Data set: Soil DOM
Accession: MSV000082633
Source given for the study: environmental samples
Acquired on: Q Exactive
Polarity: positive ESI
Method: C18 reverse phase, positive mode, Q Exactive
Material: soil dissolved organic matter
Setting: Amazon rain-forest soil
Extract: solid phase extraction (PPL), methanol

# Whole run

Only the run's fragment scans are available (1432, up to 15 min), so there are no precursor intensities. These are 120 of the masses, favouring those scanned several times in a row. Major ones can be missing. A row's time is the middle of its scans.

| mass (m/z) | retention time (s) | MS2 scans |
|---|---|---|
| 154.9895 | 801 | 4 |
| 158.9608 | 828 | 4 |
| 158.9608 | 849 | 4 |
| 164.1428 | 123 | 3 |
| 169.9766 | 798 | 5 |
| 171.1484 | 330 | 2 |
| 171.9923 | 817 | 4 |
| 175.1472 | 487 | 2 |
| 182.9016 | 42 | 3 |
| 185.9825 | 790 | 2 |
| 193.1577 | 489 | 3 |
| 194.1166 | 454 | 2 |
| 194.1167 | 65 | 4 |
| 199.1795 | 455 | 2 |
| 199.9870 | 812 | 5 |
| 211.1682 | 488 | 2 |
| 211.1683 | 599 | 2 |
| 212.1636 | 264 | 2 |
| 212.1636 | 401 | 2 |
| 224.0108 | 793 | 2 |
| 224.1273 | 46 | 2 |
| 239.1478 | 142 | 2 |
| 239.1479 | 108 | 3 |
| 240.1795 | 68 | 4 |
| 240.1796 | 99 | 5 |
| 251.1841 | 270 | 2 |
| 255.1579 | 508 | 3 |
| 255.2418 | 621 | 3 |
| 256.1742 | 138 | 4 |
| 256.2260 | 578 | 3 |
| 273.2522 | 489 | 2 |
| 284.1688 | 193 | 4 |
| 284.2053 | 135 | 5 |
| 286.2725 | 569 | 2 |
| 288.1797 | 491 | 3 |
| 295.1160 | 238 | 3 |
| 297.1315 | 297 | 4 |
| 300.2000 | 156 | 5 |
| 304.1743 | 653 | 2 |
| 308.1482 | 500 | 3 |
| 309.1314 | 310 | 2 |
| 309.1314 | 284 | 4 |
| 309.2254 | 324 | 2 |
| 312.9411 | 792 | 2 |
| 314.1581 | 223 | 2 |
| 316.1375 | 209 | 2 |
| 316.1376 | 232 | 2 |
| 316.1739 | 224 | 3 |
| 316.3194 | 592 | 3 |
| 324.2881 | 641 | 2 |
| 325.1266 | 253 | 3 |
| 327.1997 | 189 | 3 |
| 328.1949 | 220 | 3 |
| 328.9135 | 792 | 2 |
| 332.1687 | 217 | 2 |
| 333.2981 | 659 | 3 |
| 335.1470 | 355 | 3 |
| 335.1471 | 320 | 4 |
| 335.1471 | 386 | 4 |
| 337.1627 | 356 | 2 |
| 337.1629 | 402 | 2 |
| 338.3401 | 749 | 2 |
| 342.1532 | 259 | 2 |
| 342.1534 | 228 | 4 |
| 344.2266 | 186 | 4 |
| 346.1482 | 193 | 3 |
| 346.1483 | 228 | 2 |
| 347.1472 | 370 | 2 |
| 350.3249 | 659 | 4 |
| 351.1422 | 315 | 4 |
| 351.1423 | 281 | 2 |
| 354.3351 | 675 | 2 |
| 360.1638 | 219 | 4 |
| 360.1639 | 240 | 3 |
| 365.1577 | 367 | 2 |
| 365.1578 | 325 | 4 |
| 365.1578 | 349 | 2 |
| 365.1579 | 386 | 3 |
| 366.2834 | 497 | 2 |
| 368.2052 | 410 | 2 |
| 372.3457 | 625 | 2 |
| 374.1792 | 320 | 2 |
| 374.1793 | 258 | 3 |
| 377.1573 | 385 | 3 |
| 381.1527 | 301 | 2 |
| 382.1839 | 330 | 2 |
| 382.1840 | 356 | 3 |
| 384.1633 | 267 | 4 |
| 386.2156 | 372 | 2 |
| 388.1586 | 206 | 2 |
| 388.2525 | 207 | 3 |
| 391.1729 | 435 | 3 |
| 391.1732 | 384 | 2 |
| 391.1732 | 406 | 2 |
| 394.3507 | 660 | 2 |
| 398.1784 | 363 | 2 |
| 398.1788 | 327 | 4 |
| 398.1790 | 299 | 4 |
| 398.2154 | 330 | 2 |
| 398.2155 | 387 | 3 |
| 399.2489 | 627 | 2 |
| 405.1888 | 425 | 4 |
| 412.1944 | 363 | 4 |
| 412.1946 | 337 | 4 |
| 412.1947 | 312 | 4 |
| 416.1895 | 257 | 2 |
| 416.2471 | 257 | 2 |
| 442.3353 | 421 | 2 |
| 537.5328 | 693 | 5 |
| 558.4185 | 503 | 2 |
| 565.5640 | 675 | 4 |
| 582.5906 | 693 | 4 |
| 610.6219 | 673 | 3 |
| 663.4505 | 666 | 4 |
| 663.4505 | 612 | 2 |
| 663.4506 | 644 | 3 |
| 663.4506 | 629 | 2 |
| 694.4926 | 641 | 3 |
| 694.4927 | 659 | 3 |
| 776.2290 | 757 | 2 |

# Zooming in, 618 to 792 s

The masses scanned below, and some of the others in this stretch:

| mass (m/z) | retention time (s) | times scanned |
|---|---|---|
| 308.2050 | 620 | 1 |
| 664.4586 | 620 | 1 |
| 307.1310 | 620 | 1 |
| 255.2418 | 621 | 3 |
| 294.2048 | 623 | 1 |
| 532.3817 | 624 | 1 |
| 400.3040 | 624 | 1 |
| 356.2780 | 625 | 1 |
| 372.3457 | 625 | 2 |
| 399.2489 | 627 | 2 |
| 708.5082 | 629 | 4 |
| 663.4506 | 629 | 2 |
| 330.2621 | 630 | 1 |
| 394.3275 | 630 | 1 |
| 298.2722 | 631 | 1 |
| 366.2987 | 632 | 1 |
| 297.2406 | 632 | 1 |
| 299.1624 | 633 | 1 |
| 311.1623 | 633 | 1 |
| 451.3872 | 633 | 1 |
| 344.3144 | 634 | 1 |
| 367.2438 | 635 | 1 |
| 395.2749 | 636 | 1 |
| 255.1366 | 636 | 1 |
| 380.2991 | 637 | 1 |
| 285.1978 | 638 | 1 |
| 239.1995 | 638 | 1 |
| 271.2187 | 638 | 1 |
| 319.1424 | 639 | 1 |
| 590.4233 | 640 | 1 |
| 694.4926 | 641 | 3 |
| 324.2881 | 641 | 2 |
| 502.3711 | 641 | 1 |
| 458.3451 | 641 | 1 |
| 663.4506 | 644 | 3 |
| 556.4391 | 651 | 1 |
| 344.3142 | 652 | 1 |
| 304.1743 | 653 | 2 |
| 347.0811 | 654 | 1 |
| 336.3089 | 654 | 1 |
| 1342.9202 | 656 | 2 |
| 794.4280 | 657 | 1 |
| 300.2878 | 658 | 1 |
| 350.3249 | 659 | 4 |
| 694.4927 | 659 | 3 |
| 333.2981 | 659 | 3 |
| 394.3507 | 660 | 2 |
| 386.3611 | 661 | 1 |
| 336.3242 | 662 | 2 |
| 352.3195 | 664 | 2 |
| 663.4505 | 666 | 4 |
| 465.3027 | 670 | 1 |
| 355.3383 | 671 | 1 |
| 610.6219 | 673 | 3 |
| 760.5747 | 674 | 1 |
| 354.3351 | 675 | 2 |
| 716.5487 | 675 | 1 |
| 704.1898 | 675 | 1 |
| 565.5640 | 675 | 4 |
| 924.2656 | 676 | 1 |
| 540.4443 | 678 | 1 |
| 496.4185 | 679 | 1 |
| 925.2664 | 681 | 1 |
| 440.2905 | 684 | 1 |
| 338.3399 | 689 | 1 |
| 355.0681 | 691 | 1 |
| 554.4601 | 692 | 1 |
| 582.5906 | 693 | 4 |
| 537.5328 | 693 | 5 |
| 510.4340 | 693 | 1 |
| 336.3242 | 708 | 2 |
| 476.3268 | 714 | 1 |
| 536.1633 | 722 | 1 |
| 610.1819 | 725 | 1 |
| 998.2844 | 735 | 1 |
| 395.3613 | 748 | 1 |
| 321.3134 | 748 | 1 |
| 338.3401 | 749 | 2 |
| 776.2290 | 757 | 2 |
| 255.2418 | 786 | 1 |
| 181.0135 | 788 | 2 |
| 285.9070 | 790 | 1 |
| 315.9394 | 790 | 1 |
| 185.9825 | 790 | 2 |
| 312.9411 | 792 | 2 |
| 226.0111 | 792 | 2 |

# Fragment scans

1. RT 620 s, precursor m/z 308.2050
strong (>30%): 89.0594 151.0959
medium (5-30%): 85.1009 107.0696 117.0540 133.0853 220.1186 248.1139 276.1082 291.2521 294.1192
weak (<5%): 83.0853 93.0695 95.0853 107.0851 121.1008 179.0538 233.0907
Low-mass fragments fit 151.0959 C6H15O4+, 133.0853 C6H13O3+, 117.0540 C5H9O3+, 107.0696 C4H11O3+, 89.0594 C4H9O2+, 85.1009 C6H13+. Commonly read as 133.0853 (polyethylene glycol unit), 89.0594 (polyethylene glycol unit), though other structures fit. Ranked ion formulas (unconfirmed): C14H30NO6+ 0.43.

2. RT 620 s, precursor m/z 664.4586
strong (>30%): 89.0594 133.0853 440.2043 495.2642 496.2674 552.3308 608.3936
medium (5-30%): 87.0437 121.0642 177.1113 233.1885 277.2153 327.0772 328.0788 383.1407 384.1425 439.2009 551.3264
Tentative composition C34H66NO11+. A better scan would help confirm this.

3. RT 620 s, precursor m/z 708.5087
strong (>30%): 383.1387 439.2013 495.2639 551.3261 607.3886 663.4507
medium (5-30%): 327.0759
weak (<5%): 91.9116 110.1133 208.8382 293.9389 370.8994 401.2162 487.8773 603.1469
Mass differences fit C2H7N to 663.4507. Ranked ion formulas (unconfirmed): C44H71NO4P+ 0.15.

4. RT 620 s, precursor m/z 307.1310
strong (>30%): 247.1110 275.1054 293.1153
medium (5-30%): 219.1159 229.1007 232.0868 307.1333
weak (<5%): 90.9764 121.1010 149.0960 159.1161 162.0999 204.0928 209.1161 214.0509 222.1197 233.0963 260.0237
Tentative composition C20H19O3+.
Peak assignments:
  m/z 307.1333 precursor
  m/z 293.1153 C19H17O3+ (CH2 lost)
  m/z 275.1054 C19H15O2+ (CH4O lost)
  m/z 247.1110 C18H15O+ (C2H4O2 lost)
  m/z 232.0868 C17H12O+•
  m/z 229.1007 C18H13+ (C2H6O3 lost)
  m/z 219.1159 C17H15+ (C3H4O3 lost)

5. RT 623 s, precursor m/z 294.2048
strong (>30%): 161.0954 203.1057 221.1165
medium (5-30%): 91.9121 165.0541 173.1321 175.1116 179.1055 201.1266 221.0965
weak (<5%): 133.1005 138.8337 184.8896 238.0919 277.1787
Ion formula C17H28NO3+; adduct and structure open.
Peak assignments:
  m/z 221.1165 C13H17O3+ (C4H11N lost)
  m/z 201.1266 C14H17O+
  m/z 179.1055 C11H15O2+ (C6H13NO lost)
  m/z 175.1116 C12H15O+ (C5H13NO2 lost)
  m/z 173.1321 C13H17+ (C4H11NO3 lost)
  m/z 165.0541 C9H9O3+ (C8H19N lost)
  m/z 161.0954 C11H13O+ (C6H15NO2 lost)

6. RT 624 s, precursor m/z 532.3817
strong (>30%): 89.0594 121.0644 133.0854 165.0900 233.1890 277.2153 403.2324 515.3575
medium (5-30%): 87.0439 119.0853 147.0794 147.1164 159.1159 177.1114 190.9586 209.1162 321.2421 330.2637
[M+NH4]+ of C28H50O8, probably CC(C)(C)CC(C)(C)c1ccc(OCCOCCOCCOCCOCCOCCOCCO)cc1. Likely class: Benzene and substituted derivatives.
Ranked candidates for C28H50O8 [M+NH4]+:
  CC(C)(C)CC(C)(C)c1ccc(OCCOCCOCCOCCOCCOCCOCCO)cc1: 0.73
  not listed: 0.27
Peak assignments:
  m/z 515.3575 C28H51O8+ (NH3 lost)
  m/z 403.2324 C20H35O8+ (piece *c1ccc(OCCOCCOCCOCCOCCOCCOCCO)cc1)
  m/z 330.2637 C18H36NO4+
  m/z 277.2153 C18H29O2+ (piece *CCOCCOc1ccc(C(C)(C)CC(C)(C)C)cc1)
  m/z 233.1890 C16H25O+ (piece *CCOc1ccc(C(C)(C)CC(C)(C)C)cc1)
  m/z 209.1162 C12H17O3+
  m/z 165.0900 C10H13O2+
  m/z 159.1159 C12H15+
  m/z 147.1164 C11H15+
  m/z 147.0794 C10H11O+
  m/z 121.0644 C8H9O+
  m/z 119.0853 C9H11+
  m/z 87.0439 C4H7O2+

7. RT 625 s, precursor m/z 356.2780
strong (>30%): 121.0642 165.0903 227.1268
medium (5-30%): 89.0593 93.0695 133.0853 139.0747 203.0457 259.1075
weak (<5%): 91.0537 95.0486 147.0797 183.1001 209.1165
Ion formula C20H38NO4+; adduct and structure open.
Peak assignments:
  m/z 227.1268 C12H19O4+ (C8H19N lost)
  m/z 165.0903 C10H13O2+
  m/z 139.0747 C8H11O2+
  m/z 121.0642 C8H9O+
  m/z 93.0695 C7H9+

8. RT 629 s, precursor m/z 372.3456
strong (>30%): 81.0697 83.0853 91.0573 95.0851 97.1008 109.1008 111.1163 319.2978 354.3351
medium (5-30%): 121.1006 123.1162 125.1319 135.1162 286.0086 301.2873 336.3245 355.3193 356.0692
Ion formula C22H46NO3+; adduct and structure open.
Peak assignments:
  m/z 355.3193 C22H43O3+ (NH3 lost)
  m/z 354.3351 C22H44NO2+ (H2O lost)
  m/z 336.3245 C22H42NO+ (2 H2O lost)
  m/z 319.2978 C22H39O+ (2 H2O + NH3 lost)
  m/z 301.2873 C22H37+
  m/z 135.1162 C10H15+
  m/z 125.1319 C9H17+
  m/z 123.1162 C9H15+
  m/z 121.1006 C9H13+
  m/z 111.1163 C8H15+
  m/z 109.1008 C8H13+
  m/z 97.1008 C7H13+
  m/z 95.0851 C7H11+
  m/z 83.0853 C6H11+
  m/z 81.0697 C6H9+

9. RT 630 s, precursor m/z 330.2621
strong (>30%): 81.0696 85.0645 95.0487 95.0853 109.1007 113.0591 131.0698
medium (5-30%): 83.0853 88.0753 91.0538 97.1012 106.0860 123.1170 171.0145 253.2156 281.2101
Ion C18H36NO4+, likely [M+NH4]+ of C18H32O4; structure open.
Peak assignments:
  m/z 281.2101 C17H29O3+
  m/z 253.2156 C16H29O2+ (C2H7NO2 lost)
  m/z 131.0698 C6H11O3+ (C12H25NO lost)
  m/z 123.1170 C9H15+
  m/z 113.0591 C6H9O2+
  m/z 109.1007 C8H13+
  m/z 97.1012 C7H13+
  m/z 95.0853 C7H11+
  m/z 95.0487 C6H7O+
  m/z 91.0538 C7H7+
  m/z 85.0645 C5H9O+
  m/z 83.0853 C6H11+
  m/z 81.0696 C6H9+

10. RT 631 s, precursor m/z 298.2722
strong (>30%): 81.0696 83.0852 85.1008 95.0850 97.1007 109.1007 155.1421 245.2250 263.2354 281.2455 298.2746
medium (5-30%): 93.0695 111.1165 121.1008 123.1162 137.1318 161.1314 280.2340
Ion formula C18H36NO2+; adduct and structure open. Likely class: Fatty Acyls.
Peak assignments:
  m/z 298.2746 precursor
  m/z 281.2455 C18H33O2+ (NH3 lost)
  m/z 263.2354 C18H31O+ (H2O + NH3 lost)
  m/z 245.2250 C18H29+ (2 H2O + NH3 lost)
  m/z 161.1314 C12H17+
  m/z 155.1421 C10H19O+ (C8H17NO lost)
  m/z 137.1318 C10H17+ (C8H19NO2 lost)
  m/z 123.1162 C9H15+ (C9H21NO2 lost)
  m/z 121.1008 C9H13+
  m/z 111.1165 C8H15+ (C10H21NO2 lost)
  m/z 109.1007 C8H13+ (C10H23NO2 lost)
  m/z 97.1007 C7H13+
  m/z 95.0850 C7H11+
  m/z 93.0695 C7H9+
  m/z 85.1008 C6H13+
  m/z 83.0852 C6H11+
  m/z 81.0696 C6H9+

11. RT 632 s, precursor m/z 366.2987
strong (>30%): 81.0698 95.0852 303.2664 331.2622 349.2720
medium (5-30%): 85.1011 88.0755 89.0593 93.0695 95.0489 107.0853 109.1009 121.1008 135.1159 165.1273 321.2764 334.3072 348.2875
Ion formula C22H40NO3+; adduct and structure open.
Peak assignments:
  m/z 349.2720 C22H37O3+ (NH3 lost)
  m/z 348.2875 C22H38NO2+ (H2O lost)
  m/z 331.2622 C22H35O2+ (H2O + NH3 lost)
  m/z 321.2764 C21H37O2+ (CH3NO lost)
  m/z 303.2664 C21H35O+ (CH5NO2 lost)
  m/z 165.1273 C11H17O+
  m/z 135.1159 C10H15+
  m/z 121.1008 C9H13+
  m/z 109.1009 C8H13+
  m/z 107.0853 C8H11+
  m/z 95.0852 C7H11+
  m/z 95.0489 C6H7O+
  m/z 93.0695 C7H9+
  m/z 85.1011 C6H13+
  m/z 81.0698 C6H9+

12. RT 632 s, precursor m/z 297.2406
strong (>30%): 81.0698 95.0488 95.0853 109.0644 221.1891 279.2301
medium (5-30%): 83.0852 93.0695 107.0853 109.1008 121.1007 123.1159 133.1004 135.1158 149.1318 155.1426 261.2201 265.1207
Ion formula C18H33O3+; adduct and structure open.
Peak assignments:
  m/z 279.2301 C18H31O2+ (H2O lost)
  m/z 261.2201 C18H29O+ (2 H2O lost)
  m/z 221.1891 C15H25O+ (C3H8O2 lost)
  m/z 155.1426 C10H19O+ (C8H14O2 lost)
  m/z 149.1318 C11H17+ (C7H16O3 lost)
  m/z 135.1158 C10H15+ (C8H18O3 lost)
  m/z 133.1004 C10H13+
  m/z 123.1159 C9H15+ (C9H18O3 lost)
  m/z 121.1007 C9H13+ (C9H20O3 lost)
  m/z 109.1008 C8H13+ (C10H20O3 lost)
  m/z 109.0644 C7H9O+ (C11H24O2 lost)
  m/z 107.0853 C8H11+ (C10H22O3 lost)
  m/z 95.0853 C7H11+
  m/z 95.0488 C6H7O+
  m/z 93.0695 C7H9+
  m/z 83.0852 C6H11+
  m/z 81.0698 C6H9+

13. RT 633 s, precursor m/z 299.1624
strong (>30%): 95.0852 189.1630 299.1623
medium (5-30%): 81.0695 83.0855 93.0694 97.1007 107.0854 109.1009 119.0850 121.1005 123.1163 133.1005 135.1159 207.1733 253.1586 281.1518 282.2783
Ion formula C19H23O3+; adduct and structure open. Possibly formed in the source.
Peak assignments:
  m/z 299.1623 precursor
  m/z 281.1518 C19H21O2+ (H2O lost)
  m/z 253.1586 C18H21O+ (CH2O2 lost)
  m/z 135.1159 C10H15+ (C9H8O3 lost)
  m/z 133.1005 C10H13+ (C9H10O3 lost)
  m/z 123.1163 C9H15+ (C10H8O3 lost)
  m/z 121.1005 C9H13+ (C10H10O3 lost)
  m/z 119.0850 C9H11+ (C10H12O3 lost)
  m/z 109.1009 C8H13+ (C11H10O3 lost)
  m/z 107.0854 C8H11+ (C11H12O3 lost)
  m/z 97.1007 C7H13+
  m/z 95.0852 C7H11+
  m/z 93.0694 C7H9+
  m/z 83.0855 C6H11+
  m/z 81.0695 C6H9+

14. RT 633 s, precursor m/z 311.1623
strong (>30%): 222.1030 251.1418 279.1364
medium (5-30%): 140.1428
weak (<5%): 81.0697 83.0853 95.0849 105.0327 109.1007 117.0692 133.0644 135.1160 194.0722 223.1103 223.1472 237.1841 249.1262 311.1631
Ion formula C20H23O3+; adduct and structure open.
Peak assignments:
  m/z 311.1631 precursor
  m/z 279.1364 C19H19O2+ (CH4O lost)
  m/z 251.1418 C18H19O+ (C2H4O2 lost)
  m/z 222.1030 C16H14O+•

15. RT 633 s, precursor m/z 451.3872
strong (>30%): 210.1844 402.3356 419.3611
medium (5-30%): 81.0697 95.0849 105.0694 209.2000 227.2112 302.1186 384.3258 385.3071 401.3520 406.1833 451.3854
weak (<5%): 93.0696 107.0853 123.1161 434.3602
Ion formula C27H51N2O3+; adduct and structure open.
Peak assignments:
  m/z 451.3854 precursor
  m/z 419.3611 C26H47N2O2+ (CH4O lost)
  m/z 402.3356 C26H44NO2+
  m/z 401.3520 C26H45N2O+
  m/z 384.3258 C26H42NO+
  m/z 227.2112 C13H27N2O+
  m/z 210.1844 C13H24NO+
  m/z 209.2000 C13H25N2+
  m/z 105.0694 C8H9+
  m/z 95.0849 C7H11+
  m/z 81.0697 C6H9+

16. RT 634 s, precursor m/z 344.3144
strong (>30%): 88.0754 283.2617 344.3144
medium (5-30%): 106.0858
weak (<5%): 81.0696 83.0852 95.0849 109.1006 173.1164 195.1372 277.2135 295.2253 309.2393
Ion C20H42NO3+, likely [M+H]+ of C20H41NO3; structure open.
Ranked candidates for C20H41NO3 [M+H]+:
  N,N-bis(2-hydroxyethyl)hexadecanamide, CCCCCCCCCCCCCCCC(=O)N(CCO)CCO: 0.45
  2-(2-hydroxyethylamino)ethyl hexadecanoate, CCCCCCCCCCCCCCCC(=O)OCCNCCO (in silico): 0.05
  not listed: 0.50
Peak assignments:
  m/z 344.3144 precursor
  m/z 283.2617 C18H35O2+ (C2H7NO lost)
  m/z 106.0858 C4H12NO2+
  m/z 88.0754 C4H10NO+

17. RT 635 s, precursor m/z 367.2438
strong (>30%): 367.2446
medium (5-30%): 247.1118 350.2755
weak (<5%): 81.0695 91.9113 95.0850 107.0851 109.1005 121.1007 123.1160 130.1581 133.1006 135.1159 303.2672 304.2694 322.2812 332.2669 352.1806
Tentative composition C19H36NaO5+.

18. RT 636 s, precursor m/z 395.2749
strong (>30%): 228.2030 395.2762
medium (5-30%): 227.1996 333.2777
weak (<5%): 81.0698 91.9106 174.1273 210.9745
Ion formula C21H40NaO5+; adduct and structure open. Another ion of the same compound would help confirm this.

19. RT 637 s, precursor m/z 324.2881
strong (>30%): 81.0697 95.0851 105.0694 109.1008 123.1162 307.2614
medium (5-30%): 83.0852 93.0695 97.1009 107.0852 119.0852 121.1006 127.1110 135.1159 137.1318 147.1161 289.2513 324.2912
Ion formula C20H38NO2+; adduct and structure open.
Peak assignments:
  m/z 324.2912 precursor
  m/z 307.2614 C20H35O2+ (NH3 lost)
  m/z 289.2513 C20H33O+ (H2O + NH3 lost)
  m/z 147.1161 C11H15+
  m/z 137.1318 C10H17+ (C10H21NO2 lost)
  m/z 135.1159 C10H15+ (C10H23NO2 lost)
  m/z 127.1110 C8H15O+ (C12H23NO lost)
  m/z 123.1162 C9H15+
  m/z 121.1006 C9H13+
  m/z 119.0852 C9H11+
  m/z 109.1008 C8H13+
  m/z 107.0852 C8H11+
  m/z 105.0694 C8H9+
  m/z 97.1009 C7H13+
  m/z 95.0851 C7H11+
  m/z 93.0695 C7H9+
  m/z 83.0852 C6H11+
  m/z 81.0697 C6H9+

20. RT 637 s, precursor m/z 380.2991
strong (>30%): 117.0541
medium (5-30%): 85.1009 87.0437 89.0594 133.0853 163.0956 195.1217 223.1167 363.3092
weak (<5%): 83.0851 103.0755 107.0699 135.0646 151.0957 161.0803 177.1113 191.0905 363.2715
Ion C19H42NO6+, likely [M+NH4]+ of C19H38O6; structure open.
Ranked candidates for C19H38O6 [M+NH4]+:
  methyl 2-[2-[2-(2-decoxyethoxy)ethoxy]ethoxy]acetate, CCCCCCCCCCOCCOCCOCCOCC(=O)OC: 0.46
  not listed: 0.54
Peak assignments:
  m/z 223.1167 C9H19O6+ (C10H23N lost)
  m/z 195.1217 C8H19O5+ (C11H23NO lost)
  m/z 163.0956 C7H15O4+
  m/z 133.0853 C6H13O3+
  m/z 117.0541 C5H9O3+
  m/z 89.0594 C4H9O2+
  m/z 87.0437 C4H7O2+
  m/z 85.1009 C6H13+

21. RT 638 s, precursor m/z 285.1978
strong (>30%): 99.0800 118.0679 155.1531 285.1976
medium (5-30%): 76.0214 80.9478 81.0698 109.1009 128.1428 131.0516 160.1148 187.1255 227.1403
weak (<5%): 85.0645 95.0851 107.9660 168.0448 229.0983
Low-mass fragments fit 155.1531 C9H19N2+, 128.1428 C8H18N+, 109.1009 C8H13+, 99.0800 C6H11O+, 81.0698 C6H9+. Ranked ion formulas (unconfirmed): C15H29N2OS+ 0.49.

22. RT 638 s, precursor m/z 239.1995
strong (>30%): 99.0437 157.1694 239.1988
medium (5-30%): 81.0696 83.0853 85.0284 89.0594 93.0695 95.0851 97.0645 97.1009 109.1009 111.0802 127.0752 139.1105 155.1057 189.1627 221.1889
Ion formula C15H27O2+; adduct and structure open.
Peak assignments:
  m/z 239.1988 precursor
  m/z 221.1889 C15H25O+ (H2O lost)
  m/z 189.1627 C14H21+
  m/z 155.1057 C9H15O2+ (C6H12 lost)
  m/z 139.1105 C9H15O+ (C6H12O lost)
  m/z 127.0752 C7H11O2+ (C8H16 lost)
  m/z 111.0802 C7H11O+ (C8H16O lost)
  m/z 109.1009 C8H13+ (C7H14O2 lost)
  m/z 99.0437 C5H7O2+ (C10H20 lost)
  m/z 97.1009 C7H13+ (C8H14O2 lost)
  m/z 97.0645 C6H9O+ (C9H18O lost)
  m/z 95.0851 C7H11+ (C8H16O2 lost)
  m/z 93.0695 C7H9+ (C8H18O2 lost)
  m/z 85.0284 C4H5O2+ (C11H22 lost)
  m/z 83.0853 C6H11+ (C9H16O2 lost)
  m/z 81.0696 C6H9+ (C9H18O2 lost)

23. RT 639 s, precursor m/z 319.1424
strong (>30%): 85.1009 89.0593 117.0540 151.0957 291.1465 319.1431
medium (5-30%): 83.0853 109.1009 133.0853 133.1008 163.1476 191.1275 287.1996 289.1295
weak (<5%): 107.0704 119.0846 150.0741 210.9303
Tentative composition C20H19N2O2+. A better scan would help confirm this.

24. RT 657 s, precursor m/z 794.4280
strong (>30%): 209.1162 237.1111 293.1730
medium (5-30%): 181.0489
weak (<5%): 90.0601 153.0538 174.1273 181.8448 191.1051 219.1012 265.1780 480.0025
Tentative composition C41H64NO14+.
Peak assignments:
  m/z 293.1730 C17H25O4+
  m/z 237.1111 C13H17O4+
  m/z 209.1162 C12H17O3+
  m/z 191.1051 C12H15O2+
  m/z 181.0489 C9H9O4+

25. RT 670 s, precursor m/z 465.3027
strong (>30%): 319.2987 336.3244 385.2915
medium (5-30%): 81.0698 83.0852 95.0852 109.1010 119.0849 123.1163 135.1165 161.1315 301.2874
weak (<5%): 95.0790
Low-mass fragments fit 161.1315 C12H17+, 135.1165 C10H15+, 123.1163 C9H15+, 119.0849 C9H11+, 109.1010 C8H13+, 95.0852 C7H11+, 83.0852 C6H11+, 81.0698 C6H9+.

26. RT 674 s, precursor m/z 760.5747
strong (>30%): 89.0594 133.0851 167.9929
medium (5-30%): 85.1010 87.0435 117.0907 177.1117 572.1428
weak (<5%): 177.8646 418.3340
Tentative composition C38H82NO13+.
Peak assignments:
  m/z 177.1117 C8H17O4+
  m/z 133.0851 C6H13O3+
  m/z 117.0907 C6H13O2+
  m/z 89.0594 C4H9O2+
  m/z 87.0435 C4H7O2+
  m/z 85.1010 C6H13+

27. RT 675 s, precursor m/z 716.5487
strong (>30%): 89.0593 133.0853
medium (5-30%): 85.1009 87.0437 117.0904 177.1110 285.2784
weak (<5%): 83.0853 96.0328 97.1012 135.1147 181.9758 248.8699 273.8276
Tentatively CCCCCCCCCCCCCCOCCOCCOCCOCCOCCOCCOCCOCCOCCOCCOCCO or a related isomer (C36H74O12, [M+NH4]+). Likely class: Organooxygen compounds.
Peak assignments:
  m/z 285.2784 C18H37O2+
  m/z 177.1110 C8H17O4+
  m/z 133.0853 C6H13O3+
  m/z 117.0904 C6H13O2+
  m/z 89.0593 C4H9O2+
  m/z 87.0437 C4H7O2+
  m/z 85.1009 C6H13+

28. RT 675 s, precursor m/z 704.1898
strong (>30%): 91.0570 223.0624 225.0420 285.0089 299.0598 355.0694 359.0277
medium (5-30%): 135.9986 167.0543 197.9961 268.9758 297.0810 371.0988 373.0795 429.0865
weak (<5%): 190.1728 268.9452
Likely siloxane background ion.

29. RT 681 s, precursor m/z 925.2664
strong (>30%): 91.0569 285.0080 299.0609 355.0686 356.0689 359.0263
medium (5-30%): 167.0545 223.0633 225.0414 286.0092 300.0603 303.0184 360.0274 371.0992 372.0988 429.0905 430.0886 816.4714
Likely siloxane background ion.

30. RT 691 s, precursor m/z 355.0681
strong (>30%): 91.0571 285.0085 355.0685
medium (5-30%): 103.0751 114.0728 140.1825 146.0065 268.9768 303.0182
Likely siloxane background ion.

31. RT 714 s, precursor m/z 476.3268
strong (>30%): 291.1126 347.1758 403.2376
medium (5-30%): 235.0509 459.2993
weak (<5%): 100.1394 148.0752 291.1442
Tentative composition C28H47NO3P+. Likely class: Benzene and substituted derivatives.
Ranked candidates for C28H43O3P [M+NH4]+:
  bis(2,4-ditert-butylphenyl) hydrogen phosphite, CC(C)(C)c1ccc(OP(O)Oc2ccc(C(C)(C)C)cc2C(C)(C)C)c(C(C)(C)C)c1: 0.44
  not listed: 0.56
Peak assignments:
  m/z 459.2993 C28H44O3P+ (NH3 lost)
  m/z 403.2376 C24H36O3P+ (C4H11N lost)
  m/z 347.1758 C20H28O3P+ (C8H19N lost)
  m/z 291.1126 C16H20O3P+ (C12H27N lost)
  m/z 235.0509 C12H12O3P+

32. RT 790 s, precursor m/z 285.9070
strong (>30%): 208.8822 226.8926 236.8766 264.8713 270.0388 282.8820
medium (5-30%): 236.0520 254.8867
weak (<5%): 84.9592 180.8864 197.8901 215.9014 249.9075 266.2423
Likely inorganic or metal-containing ion.

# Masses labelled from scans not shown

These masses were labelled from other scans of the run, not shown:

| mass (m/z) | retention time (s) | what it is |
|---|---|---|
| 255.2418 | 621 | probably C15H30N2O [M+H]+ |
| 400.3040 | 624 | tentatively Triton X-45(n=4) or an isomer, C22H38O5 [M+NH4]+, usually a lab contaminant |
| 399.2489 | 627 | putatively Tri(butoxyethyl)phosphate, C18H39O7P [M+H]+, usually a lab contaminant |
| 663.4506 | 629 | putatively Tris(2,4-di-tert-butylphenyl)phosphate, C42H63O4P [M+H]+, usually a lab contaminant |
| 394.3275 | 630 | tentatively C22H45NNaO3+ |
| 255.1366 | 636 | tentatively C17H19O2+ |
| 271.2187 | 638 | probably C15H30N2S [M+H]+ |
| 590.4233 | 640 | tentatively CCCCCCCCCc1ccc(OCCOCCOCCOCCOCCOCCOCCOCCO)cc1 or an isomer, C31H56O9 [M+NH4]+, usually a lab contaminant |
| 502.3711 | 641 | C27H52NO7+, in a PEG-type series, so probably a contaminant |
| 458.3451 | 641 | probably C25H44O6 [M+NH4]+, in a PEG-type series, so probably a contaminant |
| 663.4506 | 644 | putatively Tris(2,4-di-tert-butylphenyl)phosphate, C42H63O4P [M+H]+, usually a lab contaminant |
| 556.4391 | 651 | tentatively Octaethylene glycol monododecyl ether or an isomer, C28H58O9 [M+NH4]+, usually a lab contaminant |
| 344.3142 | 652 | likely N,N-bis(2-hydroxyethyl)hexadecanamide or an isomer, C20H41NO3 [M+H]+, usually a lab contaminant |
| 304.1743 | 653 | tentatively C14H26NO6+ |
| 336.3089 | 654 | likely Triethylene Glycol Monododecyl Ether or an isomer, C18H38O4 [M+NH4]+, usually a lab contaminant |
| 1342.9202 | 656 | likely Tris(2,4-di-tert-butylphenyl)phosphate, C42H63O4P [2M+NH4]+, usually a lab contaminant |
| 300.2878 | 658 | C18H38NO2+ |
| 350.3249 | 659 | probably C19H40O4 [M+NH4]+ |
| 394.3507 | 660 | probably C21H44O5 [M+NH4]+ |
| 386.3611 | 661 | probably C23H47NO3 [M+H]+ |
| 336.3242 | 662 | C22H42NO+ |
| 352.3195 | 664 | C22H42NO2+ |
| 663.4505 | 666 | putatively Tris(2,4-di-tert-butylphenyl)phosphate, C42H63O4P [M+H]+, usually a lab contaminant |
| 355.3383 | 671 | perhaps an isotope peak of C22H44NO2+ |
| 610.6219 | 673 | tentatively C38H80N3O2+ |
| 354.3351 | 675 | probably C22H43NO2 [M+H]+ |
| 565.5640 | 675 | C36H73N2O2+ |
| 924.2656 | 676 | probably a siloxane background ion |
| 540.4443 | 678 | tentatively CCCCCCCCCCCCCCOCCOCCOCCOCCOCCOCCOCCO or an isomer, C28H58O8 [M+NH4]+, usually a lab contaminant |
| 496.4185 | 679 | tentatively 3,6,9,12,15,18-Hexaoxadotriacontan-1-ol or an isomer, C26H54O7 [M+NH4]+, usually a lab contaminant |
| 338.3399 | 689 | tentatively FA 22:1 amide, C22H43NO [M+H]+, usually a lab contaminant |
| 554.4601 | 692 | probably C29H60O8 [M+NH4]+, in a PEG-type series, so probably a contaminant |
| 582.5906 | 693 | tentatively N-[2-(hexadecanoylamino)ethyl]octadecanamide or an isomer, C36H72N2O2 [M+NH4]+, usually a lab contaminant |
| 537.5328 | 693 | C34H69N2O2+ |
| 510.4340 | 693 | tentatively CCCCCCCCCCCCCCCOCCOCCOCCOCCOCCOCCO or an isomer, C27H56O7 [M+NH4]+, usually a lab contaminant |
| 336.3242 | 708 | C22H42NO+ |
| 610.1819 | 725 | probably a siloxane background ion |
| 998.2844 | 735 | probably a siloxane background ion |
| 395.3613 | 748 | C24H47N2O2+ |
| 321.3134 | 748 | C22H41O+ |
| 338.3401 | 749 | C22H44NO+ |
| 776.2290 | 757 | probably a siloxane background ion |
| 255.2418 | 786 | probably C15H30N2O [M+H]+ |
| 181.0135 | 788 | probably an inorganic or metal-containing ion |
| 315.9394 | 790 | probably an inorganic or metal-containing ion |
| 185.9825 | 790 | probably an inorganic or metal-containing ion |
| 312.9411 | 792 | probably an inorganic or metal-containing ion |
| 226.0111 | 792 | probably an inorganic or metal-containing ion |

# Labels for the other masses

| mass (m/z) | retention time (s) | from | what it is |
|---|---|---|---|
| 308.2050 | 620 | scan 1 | not assigned |
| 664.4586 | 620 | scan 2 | tentatively C34H66NO11+ |
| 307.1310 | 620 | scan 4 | tentatively C20H19O3+ |
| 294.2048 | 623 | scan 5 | C17H28NO3+ |
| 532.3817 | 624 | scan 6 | likely CC(C)(C)CC(C)(C)c1ccc(OCCOCCOCCOCCOCCOCCOCCO)cc1, C28H50O8 [M+NH4]+, usually a lab contaminant |
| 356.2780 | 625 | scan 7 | C20H38NO4+ |
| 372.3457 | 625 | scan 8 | C22H46NO3+ |
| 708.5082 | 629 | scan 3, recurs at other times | not assigned (perhaps background, or a peak's tail) |
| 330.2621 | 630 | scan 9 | probably C18H32O4 [M+NH4]+ |
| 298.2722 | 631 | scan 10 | C18H36NO2+ |
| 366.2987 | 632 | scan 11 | C22H40NO3+ |
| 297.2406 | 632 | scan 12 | C18H33O3+ |
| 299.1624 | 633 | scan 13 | C19H23O3+ |
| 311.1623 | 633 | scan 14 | C20H23O3+ |
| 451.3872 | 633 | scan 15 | C27H51N2O3+ |
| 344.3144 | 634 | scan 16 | probably C20H41NO3 [M+H]+ |
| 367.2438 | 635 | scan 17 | tentatively C19H36NaO5+ |
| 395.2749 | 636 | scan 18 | probably C21H40NaO5+ |
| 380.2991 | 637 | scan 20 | probably C19H38O6 [M+NH4]+ |
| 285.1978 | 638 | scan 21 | not assigned |
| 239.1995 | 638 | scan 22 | C15H27O2+ |
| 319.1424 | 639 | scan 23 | tentatively C20H19N2O2+ |
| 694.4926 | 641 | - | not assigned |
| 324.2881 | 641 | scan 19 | C20H38NO2+ |
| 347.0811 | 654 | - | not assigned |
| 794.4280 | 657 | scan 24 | tentatively C41H64NO14+ |
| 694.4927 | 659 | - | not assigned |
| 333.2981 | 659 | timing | probably [M+H]+ of the molecule that gives 350.3249 (C19H40O4) |
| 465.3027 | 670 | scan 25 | not assigned |
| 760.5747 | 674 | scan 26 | tentatively C38H82NO13+ |
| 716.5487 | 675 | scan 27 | tentatively CCCCCCCCCCCCCCOCCOCCOCCOCCOCCOCCOCCOCCOCCOCCOCCO or an isomer, C36H74O12 [M+NH4]+, usually a lab contaminant |
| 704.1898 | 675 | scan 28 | probably a siloxane background ion |
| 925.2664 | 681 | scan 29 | probably a siloxane background ion |
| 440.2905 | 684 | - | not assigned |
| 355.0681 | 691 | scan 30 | probably a siloxane background ion |
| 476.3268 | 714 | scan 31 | tentatively C28H47NO3P+ |
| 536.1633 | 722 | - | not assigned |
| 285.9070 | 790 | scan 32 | probably an inorganic or metal-containing ion |

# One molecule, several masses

- At 659 s, 2 masses probably come from one molecule, C19H40O4: 350.3249 [M+NH4]+ and 333.2981 [M+H]+.